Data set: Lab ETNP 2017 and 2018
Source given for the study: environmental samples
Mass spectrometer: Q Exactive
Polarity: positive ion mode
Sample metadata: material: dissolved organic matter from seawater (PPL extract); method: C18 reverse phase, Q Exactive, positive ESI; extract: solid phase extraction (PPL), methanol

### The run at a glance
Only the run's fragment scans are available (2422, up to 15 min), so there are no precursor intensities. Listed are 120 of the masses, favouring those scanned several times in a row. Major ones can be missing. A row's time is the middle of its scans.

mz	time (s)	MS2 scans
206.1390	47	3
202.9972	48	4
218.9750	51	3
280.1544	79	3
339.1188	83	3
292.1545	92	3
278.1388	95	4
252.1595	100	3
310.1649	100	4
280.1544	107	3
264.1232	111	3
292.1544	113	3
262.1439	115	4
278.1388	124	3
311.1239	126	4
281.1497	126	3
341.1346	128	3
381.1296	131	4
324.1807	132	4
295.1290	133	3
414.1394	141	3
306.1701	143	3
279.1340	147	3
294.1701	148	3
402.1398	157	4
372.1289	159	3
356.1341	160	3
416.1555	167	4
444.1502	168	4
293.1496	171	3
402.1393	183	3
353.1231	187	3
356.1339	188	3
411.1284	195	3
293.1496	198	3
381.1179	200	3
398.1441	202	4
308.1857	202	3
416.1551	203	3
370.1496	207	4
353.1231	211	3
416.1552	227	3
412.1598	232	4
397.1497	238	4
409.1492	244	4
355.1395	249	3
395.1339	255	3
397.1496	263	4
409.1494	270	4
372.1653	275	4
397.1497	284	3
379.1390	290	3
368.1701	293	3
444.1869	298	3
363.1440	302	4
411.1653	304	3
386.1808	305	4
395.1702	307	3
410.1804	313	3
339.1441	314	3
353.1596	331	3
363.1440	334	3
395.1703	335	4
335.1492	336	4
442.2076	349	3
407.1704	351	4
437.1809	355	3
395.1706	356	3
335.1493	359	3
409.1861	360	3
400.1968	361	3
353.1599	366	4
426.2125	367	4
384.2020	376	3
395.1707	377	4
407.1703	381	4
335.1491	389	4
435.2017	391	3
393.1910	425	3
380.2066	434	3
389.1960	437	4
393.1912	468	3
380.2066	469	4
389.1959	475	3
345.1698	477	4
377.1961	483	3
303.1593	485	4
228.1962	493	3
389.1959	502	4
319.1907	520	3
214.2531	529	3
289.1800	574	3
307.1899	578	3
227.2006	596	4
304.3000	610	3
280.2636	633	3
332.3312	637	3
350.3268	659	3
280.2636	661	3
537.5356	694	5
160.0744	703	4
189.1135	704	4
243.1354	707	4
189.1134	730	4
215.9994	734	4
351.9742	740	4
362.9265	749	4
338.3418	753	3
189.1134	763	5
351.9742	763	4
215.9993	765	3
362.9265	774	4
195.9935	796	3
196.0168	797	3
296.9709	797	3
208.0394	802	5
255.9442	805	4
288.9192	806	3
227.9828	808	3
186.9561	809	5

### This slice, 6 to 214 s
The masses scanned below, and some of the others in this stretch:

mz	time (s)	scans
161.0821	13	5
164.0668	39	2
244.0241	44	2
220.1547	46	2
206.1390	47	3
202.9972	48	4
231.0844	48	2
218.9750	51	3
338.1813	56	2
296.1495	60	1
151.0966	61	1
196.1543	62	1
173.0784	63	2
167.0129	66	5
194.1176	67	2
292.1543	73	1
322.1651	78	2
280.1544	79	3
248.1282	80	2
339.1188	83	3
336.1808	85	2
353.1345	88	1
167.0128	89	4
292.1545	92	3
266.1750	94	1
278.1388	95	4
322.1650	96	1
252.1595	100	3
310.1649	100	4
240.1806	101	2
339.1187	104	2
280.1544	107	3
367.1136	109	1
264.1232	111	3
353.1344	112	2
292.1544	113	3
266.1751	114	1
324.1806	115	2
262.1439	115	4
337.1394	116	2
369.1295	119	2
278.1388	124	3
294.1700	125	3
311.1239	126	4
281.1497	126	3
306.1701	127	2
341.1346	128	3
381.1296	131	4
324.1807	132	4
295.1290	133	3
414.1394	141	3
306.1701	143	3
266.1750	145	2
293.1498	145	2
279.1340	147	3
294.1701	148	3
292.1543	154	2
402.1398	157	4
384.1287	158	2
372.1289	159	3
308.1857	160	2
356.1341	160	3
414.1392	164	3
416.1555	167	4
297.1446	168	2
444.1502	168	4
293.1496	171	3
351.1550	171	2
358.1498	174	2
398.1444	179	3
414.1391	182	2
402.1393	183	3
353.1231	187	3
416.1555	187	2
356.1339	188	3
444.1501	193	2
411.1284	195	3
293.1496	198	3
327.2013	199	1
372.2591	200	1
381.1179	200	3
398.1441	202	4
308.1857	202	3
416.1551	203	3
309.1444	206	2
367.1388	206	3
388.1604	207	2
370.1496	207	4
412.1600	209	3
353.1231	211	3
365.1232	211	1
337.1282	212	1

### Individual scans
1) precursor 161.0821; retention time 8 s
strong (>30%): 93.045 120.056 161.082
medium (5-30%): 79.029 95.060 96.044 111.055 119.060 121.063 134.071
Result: Composition C8H9N4+; not identified further.
Assigned peaks:
  161.082 C8H9N4+ precursor
  134.071 C7H8N3+ loss of HCN
  121.063 C6H7N3+•
  120.056 C6H6N3+ loss of C2H3N
  119.060 C7H7N2+ loss of CH2N2
  95.060 C5H7N2+ loss of C3H2N2
  93.045 C5H5N2+ loss of C3H4N2
  79.029 C4H3N2+ loss of C4H6N2

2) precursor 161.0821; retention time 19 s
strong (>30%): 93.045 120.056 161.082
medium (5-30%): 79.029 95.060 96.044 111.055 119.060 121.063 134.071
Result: Composition C8H9N4+; not identified further.
Assigned peaks:
  161.082 C8H9N4+ precursor
  134.071 C7H8N3+ loss of HCN
  121.063 C6H7N3+•
  120.056 C6H6N3+ loss of C2H3N
  119.060 C7H7N2+ loss of CH2N2
  95.060 C5H7N2+ loss of C3H2N2
  93.045 C5H5N2+ loss of C3H4N2
  79.029 C4H3N2+ loss of C4H6N2

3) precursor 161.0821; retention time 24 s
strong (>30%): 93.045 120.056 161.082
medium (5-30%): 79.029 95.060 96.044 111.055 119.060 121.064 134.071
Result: Composition C8H9N4+; not identified further.
Assigned peaks:
  161.082 C8H9N4+ precursor
  134.071 C7H8N3+ loss of HCN
  121.064 C6H7N3+•
  120.056 C6H6N3+ loss of C2H3N
  119.060 C7H7N2+ loss of CH2N2
  95.060 C5H7N2+ loss of C3H2N2
  93.045 C5H5N2+ loss of C3H4N2
  79.029 C4H3N2+ loss of C4H6N2

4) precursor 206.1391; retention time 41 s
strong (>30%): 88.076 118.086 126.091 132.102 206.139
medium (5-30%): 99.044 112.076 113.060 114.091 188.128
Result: Composition C9H20NO4+; not identified further.
Assigned peaks:
  206.139 C9H20NO4+ precursor
  188.128 C9H18NO3+ loss of H2O
  132.102 C6H14NO2+ loss of C3H6O2
  126.091 C7H12NO+
  118.086 C5H12NO2+ loss of C4H8O2
  114.091 C6H12NO+ loss of C3H8O3
  113.060 C6H9O2+
  112.076 C6H10NO+
  99.044 C5H7O2+
  88.076 C4H10NO+

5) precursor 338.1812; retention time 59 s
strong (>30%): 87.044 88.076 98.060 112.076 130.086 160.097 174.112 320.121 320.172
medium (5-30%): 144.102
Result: Ion C14H28NO8+, likely [M+H]+ of C14H27NO8; structure open.
Assigned peaks:
  174.112 C8H16NO3+
  160.097 C7H14NO3+
  144.102 C7H14NO2+
  130.086 C6H12NO2+
  112.076 C6H10NO+
  98.060 C5H8NO+
  88.076 C4H10NO+
  87.044 C4H7O2+

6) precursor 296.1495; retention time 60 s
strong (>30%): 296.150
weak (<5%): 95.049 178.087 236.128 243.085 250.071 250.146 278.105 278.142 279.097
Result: Tentative composition C15H22NO5+.

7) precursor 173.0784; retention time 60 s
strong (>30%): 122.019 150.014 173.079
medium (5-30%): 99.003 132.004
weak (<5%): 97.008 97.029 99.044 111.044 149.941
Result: Tentative composition C6H14NaO4+.

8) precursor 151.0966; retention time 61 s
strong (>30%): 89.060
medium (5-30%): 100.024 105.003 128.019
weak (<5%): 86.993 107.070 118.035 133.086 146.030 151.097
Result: Likely Triethylene glycol, OCCOCCOCCO (C6H14O4, [M+H]+). Class: Organooxygen compounds.
Candidates for C6H14O4 [M+H]+, with the chance of each:
  Triethylene glycol, OCCOCCOCCO, p=80%
  not listed, p=20%
Assigned peaks:
  151.097 C6H15O4+ precursor
  89.060 C4H9O2+ loss of C2H6O2

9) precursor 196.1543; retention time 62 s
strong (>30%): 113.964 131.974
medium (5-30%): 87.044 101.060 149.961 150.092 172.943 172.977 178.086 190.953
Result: Likely inorganic or metal-containing ion. A better scan would help confirm this.

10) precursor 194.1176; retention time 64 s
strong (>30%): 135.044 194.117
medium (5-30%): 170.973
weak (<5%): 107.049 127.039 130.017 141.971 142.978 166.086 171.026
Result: Composition C11H16NO2+; not identified further. A better scan would help confirm this.
Assigned peaks:
  194.117 C11H16NO2+ precursor
  135.044 C8H7O2+ loss of C3H9N
  107.049 C7H7O+ loss of C4H9NO

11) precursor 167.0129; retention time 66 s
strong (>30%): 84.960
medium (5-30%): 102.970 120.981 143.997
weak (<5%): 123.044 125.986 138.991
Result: Likely inorganic or metal-containing ion.

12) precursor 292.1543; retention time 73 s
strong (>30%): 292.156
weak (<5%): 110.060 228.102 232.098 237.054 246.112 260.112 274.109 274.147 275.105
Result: Ion C16H22NO4+, likely [M+H]+ of C16H21NO4; structure open.
Candidates for C16H21NO4 [M+H]+, with the chance of each:
  COc1ccc(C2(O)CC3CC4(CC3C2)OCCO4)cn1, p=6%
  4-cyano-4-(3,4-dimethoxyphenyl)-5-methylhexanoic acid, COc1ccc(C(C#N)(CCC(=O)O)C(C)C)cc1OC, p=4%
  not listed, p=90%
Assigned peaks:
  292.156 C16H22NO4+ precursor
  246.112 C14H16NO3+ loss of C2H6O
  228.102 C14H14NO2+
  110.060 C6H8NO+

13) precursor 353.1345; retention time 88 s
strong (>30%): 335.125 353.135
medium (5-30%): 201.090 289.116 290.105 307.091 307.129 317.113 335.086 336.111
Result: Tentative composition C16H21N2O7+.
Assigned peaks:
  353.135 C16H21N2O7+ precursor
  335.125 C16H19N2O6+ loss of H2O
  317.113 C16H17N2O5+ loss of 2 H2O
  307.129 C15H19N2O5+ loss of CH2O2
  289.116 C12H19NO7+•

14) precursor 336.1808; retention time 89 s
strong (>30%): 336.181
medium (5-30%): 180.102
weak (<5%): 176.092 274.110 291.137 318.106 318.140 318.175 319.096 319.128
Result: Tentative composition C18H26NO5+. A better scan would help confirm this.
Assigned peaks:
  336.181 C18H26NO5+ precursor
  180.102 C10H14NO2+
  176.092 C7H14NO4+

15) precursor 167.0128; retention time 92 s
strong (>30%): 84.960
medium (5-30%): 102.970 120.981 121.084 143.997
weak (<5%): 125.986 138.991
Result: Likely inorganic or metal-containing ion.

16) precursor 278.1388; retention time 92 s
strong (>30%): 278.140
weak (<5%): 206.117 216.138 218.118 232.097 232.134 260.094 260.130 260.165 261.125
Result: Composition C15H20NO4+; not identified further.
Assigned peaks:
  278.140 C15H20NO4+ precursor
  232.134 C14H18NO2+ loss of CH2O2
  232.097 C13H14NO3+ loss of C2H6O
  218.118 C13H16NO2+ loss of C2H4O2
  216.138 C14H18NO+ loss of CH2O3
  206.117 C12H16NO2+ loss of C3H4O2

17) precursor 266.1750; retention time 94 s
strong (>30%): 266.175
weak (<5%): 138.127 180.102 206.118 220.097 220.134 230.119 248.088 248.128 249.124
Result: Tentative composition C15H24NO3+.

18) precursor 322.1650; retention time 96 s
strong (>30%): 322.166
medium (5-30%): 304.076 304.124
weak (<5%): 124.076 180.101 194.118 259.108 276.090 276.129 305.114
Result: Composition C17H24NO5+; not identified further. A better scan would help confirm this.

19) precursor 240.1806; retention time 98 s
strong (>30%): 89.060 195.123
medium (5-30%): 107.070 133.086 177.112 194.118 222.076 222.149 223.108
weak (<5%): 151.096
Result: Ion C10H26NO5+, likely [M+NH4]+ of C10H22O5; structure open. A better scan would help confirm this.
Assigned peaks:
  195.123 C8H19O5+ loss of C2H7N
  177.112 C8H17O4+
  151.096 C6H15O4+ loss of C4H11NO
  107.070 C4H11O3+
  89.060 C4H9O2+

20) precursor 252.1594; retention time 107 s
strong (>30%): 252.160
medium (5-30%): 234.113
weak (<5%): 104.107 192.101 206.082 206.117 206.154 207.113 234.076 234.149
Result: Tentative composition C14H22NO3+.

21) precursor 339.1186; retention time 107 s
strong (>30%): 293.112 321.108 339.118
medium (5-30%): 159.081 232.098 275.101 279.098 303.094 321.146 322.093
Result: Tentative composition C15H19N2O7+.
Assigned peaks:
  339.118 C15H19N2O7+ precursor
  322.093 C15H16NO7+ loss of NH3
  321.108 C15H17N2O6+ loss of H2O
  279.098 C13H15N2O5+ loss of C2H4O2
  275.101 C11H17NO7+•
  232.098 C13H14NO3+
  159.081 C11H11O+

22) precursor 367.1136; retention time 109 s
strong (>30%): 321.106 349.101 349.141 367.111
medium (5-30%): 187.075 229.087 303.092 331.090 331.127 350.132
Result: Unassigned.

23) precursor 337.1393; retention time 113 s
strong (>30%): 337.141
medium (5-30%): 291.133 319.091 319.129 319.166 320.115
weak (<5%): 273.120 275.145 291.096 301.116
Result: Tentative composition C16H21N2O6+.
Assigned peaks:
  337.141 C16H21N2O6+ precursor
  319.129 C16H19N2O5+ loss of H2O
  291.133 C15H19N2O4+ loss of CH2O2
  273.120 C12H19NO6+•

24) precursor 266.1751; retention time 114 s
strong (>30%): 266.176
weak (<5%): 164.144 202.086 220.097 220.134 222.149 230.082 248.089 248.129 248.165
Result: Tentative composition C15H24NO3+.

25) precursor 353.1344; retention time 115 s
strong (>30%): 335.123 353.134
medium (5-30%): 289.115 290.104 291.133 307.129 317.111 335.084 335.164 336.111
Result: Tentative composition C16H21N2O7+.
Assigned peaks:
  353.134 C16H21N2O7+ precursor
  335.123 C16H19N2O6+ loss of H2O
  307.129 C15H19N2O5+ loss of CH2O2
  291.133 C15H19N2O4+ loss of CH2O3

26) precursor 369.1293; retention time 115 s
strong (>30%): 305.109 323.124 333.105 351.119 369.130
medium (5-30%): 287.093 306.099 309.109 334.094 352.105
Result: Composition C16H21N2O8+; not identified further. A better scan would help confirm this.
Assigned peaks:
  369.130 C16H21N2O8+ precursor
  351.119 C16H19N2O7+ loss of H2O
  323.124 C15H19N2O6+ loss of CH2O2
  309.109 C14H17N2O6+ loss of C2H4O2

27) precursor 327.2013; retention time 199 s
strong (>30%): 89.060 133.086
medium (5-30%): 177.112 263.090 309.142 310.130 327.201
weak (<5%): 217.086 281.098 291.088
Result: [M+H]+ of C14H30O8; probably heptaethylene glycol, OCCOCCOCCOCCOCCOCCOCCO or a near isomer.
Candidates for C14H30O8 [M+H]+, with the chance of each:
  heptaethylene glycol, OCCOCCOCCOCCOCCOCCOCCO, p=14%
  not listed, p=86%
Assigned peaks:
  327.201 C14H31O8+ precursor
  177.112 C8H17O4+
  133.086 C6H13O3+
  89.060 C4H9O2+

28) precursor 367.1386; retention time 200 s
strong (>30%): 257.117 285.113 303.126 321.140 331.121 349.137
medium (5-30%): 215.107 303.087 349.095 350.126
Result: Ion C18H23O8+, likely [M+H]+ of C18H22O8; structure open.
Assigned peaks:
  303.087 C16H15O6+
  285.113 C17H17O4+
  257.117 C16H17O3+
  215.107 C14H15O2+

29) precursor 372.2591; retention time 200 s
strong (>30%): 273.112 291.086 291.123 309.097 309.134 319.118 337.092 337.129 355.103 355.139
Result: Tentative composition C16H38NO8+. A better scan would help confirm this. Some main peaks are unassigned, so the spectrum may be mixed.

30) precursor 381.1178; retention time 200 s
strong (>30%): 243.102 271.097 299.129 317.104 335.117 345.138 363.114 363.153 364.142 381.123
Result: Ion C18H21O9+, likely [M+H]+ of C18H20O9; structure open.
Assigned peaks:
  381.123 C18H21O9+ precursor
  271.097 C16H15O4+
  243.102 C15H15O3+

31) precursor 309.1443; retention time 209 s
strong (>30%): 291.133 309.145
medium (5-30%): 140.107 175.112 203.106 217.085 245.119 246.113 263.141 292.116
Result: Composition C15H21N2O5+; not identified further.
Assigned peaks:
  309.145 C15H21N2O5+ precursor
  246.113 C14H16NO3+ loss of CH5NO2
  203.106 C13H15O2+
  175.112 C12H15O+
  140.107 C8H14NO+

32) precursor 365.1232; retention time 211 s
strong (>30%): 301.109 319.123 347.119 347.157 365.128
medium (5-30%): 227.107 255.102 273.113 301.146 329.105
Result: No annotation.

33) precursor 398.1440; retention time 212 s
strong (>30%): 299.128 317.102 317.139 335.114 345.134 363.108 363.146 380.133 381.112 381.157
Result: Elutes with scan 30, and the two masses fit one molecule, C18H20O9, as [M+H]+ there and [M+NH4]+ here. The ion is then C18H24NO9+.

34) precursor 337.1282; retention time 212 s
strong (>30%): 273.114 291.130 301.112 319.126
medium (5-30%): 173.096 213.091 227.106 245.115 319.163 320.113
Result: Not annotated.

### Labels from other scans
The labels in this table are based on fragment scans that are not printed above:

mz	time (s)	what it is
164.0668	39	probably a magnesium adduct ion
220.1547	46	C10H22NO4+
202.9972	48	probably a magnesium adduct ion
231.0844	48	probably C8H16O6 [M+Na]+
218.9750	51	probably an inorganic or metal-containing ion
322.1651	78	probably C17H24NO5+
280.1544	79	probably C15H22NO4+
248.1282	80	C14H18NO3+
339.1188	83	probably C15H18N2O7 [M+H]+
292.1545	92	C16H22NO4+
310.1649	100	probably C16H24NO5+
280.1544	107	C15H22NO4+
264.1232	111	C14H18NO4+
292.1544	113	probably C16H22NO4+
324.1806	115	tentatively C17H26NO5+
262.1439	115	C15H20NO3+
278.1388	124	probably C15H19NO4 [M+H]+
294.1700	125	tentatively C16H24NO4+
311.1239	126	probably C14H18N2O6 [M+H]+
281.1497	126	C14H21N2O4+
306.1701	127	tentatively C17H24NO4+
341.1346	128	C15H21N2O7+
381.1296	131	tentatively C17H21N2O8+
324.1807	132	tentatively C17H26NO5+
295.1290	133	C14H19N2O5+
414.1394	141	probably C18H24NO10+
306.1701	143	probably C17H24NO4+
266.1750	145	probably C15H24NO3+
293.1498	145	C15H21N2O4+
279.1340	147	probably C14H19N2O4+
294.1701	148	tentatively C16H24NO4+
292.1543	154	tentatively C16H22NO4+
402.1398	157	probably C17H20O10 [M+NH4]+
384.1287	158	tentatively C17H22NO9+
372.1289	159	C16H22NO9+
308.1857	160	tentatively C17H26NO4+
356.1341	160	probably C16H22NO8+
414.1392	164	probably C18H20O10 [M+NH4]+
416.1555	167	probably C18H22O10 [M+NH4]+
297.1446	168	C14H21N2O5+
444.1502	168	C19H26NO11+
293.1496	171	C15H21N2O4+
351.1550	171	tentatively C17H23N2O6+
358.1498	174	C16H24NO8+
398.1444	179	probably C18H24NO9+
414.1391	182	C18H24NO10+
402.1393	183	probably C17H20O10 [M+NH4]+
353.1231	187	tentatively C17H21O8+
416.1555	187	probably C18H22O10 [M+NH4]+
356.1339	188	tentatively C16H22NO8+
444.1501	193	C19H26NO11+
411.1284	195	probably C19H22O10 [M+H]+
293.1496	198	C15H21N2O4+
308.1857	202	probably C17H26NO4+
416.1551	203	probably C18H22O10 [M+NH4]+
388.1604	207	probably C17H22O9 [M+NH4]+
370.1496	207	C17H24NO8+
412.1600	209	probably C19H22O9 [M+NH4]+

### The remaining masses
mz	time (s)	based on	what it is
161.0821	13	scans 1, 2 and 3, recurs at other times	C8H9N4+ (perhaps background, or a peak's tail)
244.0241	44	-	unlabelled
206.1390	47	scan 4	C9H20NO4+
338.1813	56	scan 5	probably C14H27NO8 [M+H]+
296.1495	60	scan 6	tentatively C15H22NO5+
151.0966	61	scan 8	likely Triethylene glycol, C6H14O4 [M+H]+, usually a lab contaminant
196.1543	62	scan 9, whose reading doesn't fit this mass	unlabelled
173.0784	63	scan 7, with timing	probably [M+Na]+ of the molecule that gives 151.0966 (likely Triethylene glycol), usually a lab contaminant
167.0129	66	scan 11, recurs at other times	probably an inorganic or metal-containing ion (perhaps background, or a peak's tail)
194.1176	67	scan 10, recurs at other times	probably C11H16NO2+ (perhaps background, or a peak's tail)
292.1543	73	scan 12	probably C16H21NO4 [M+H]+
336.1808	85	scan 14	tentatively C18H26NO5+
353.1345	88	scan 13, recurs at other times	tentatively C16H21N2O7+ (perhaps background, or a peak's tail)
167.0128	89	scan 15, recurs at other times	probably an inorganic or metal-containing ion (perhaps background, or a peak's tail)
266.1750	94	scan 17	tentatively C15H24NO3+
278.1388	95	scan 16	C15H20NO4+
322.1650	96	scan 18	probably C17H24NO5+
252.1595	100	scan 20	tentatively C14H22NO3+
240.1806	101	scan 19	probably C10H22O5 [M+NH4]+
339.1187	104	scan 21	tentatively C15H19N2O7+
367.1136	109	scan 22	unlabelled
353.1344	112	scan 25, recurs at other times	tentatively C16H21N2O7+ (perhaps background, or a peak's tail)
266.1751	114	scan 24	tentatively C15H24NO3+
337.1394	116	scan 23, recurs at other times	tentatively C16H21N2O6+ (perhaps background, or a peak's tail)
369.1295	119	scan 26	probably C16H21N2O8+
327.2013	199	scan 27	likely heptaethylene glycol or an isomer, C14H30O8 [M+H]+, usually a lab contaminant
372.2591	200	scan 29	tentatively C16H38NO8+ (the spectrum may be mixed)
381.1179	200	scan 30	probably C18H20O9 [M+H]+
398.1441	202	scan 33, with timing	probably [M+NH4]+ of the molecule that gives 381.1179 (C18H20O9)
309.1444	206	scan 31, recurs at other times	C15H21N2O5+ (perhaps background, or a peak's tail)
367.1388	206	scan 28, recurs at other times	probably C18H22O8 [M+H]+ (perhaps background, or a peak's tail)
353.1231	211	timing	probably [M+H-H2O]+ of the molecule that gives 388.1604 (C17H22O9)
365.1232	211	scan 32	unlabelled
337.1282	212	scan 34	unlabelled

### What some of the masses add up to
- At 61 s, 2 masses probably come from one molecule, likely Triethylene glycol (C6H14O4), usually a lab contaminant: 151.0966 [M+H]+ and 173.0784 [M+Na]+.
- At 200 s, 2 masses probably come from one molecule, C18H20O9: 381.1179 [M+H]+ and 398.1441 [M+NH4]+.
- At 207 s, 2 masses probably come from one molecule, C17H22O9: 388.1604 [M+NH4]+ and 353.1231 [M+H-H2O]+.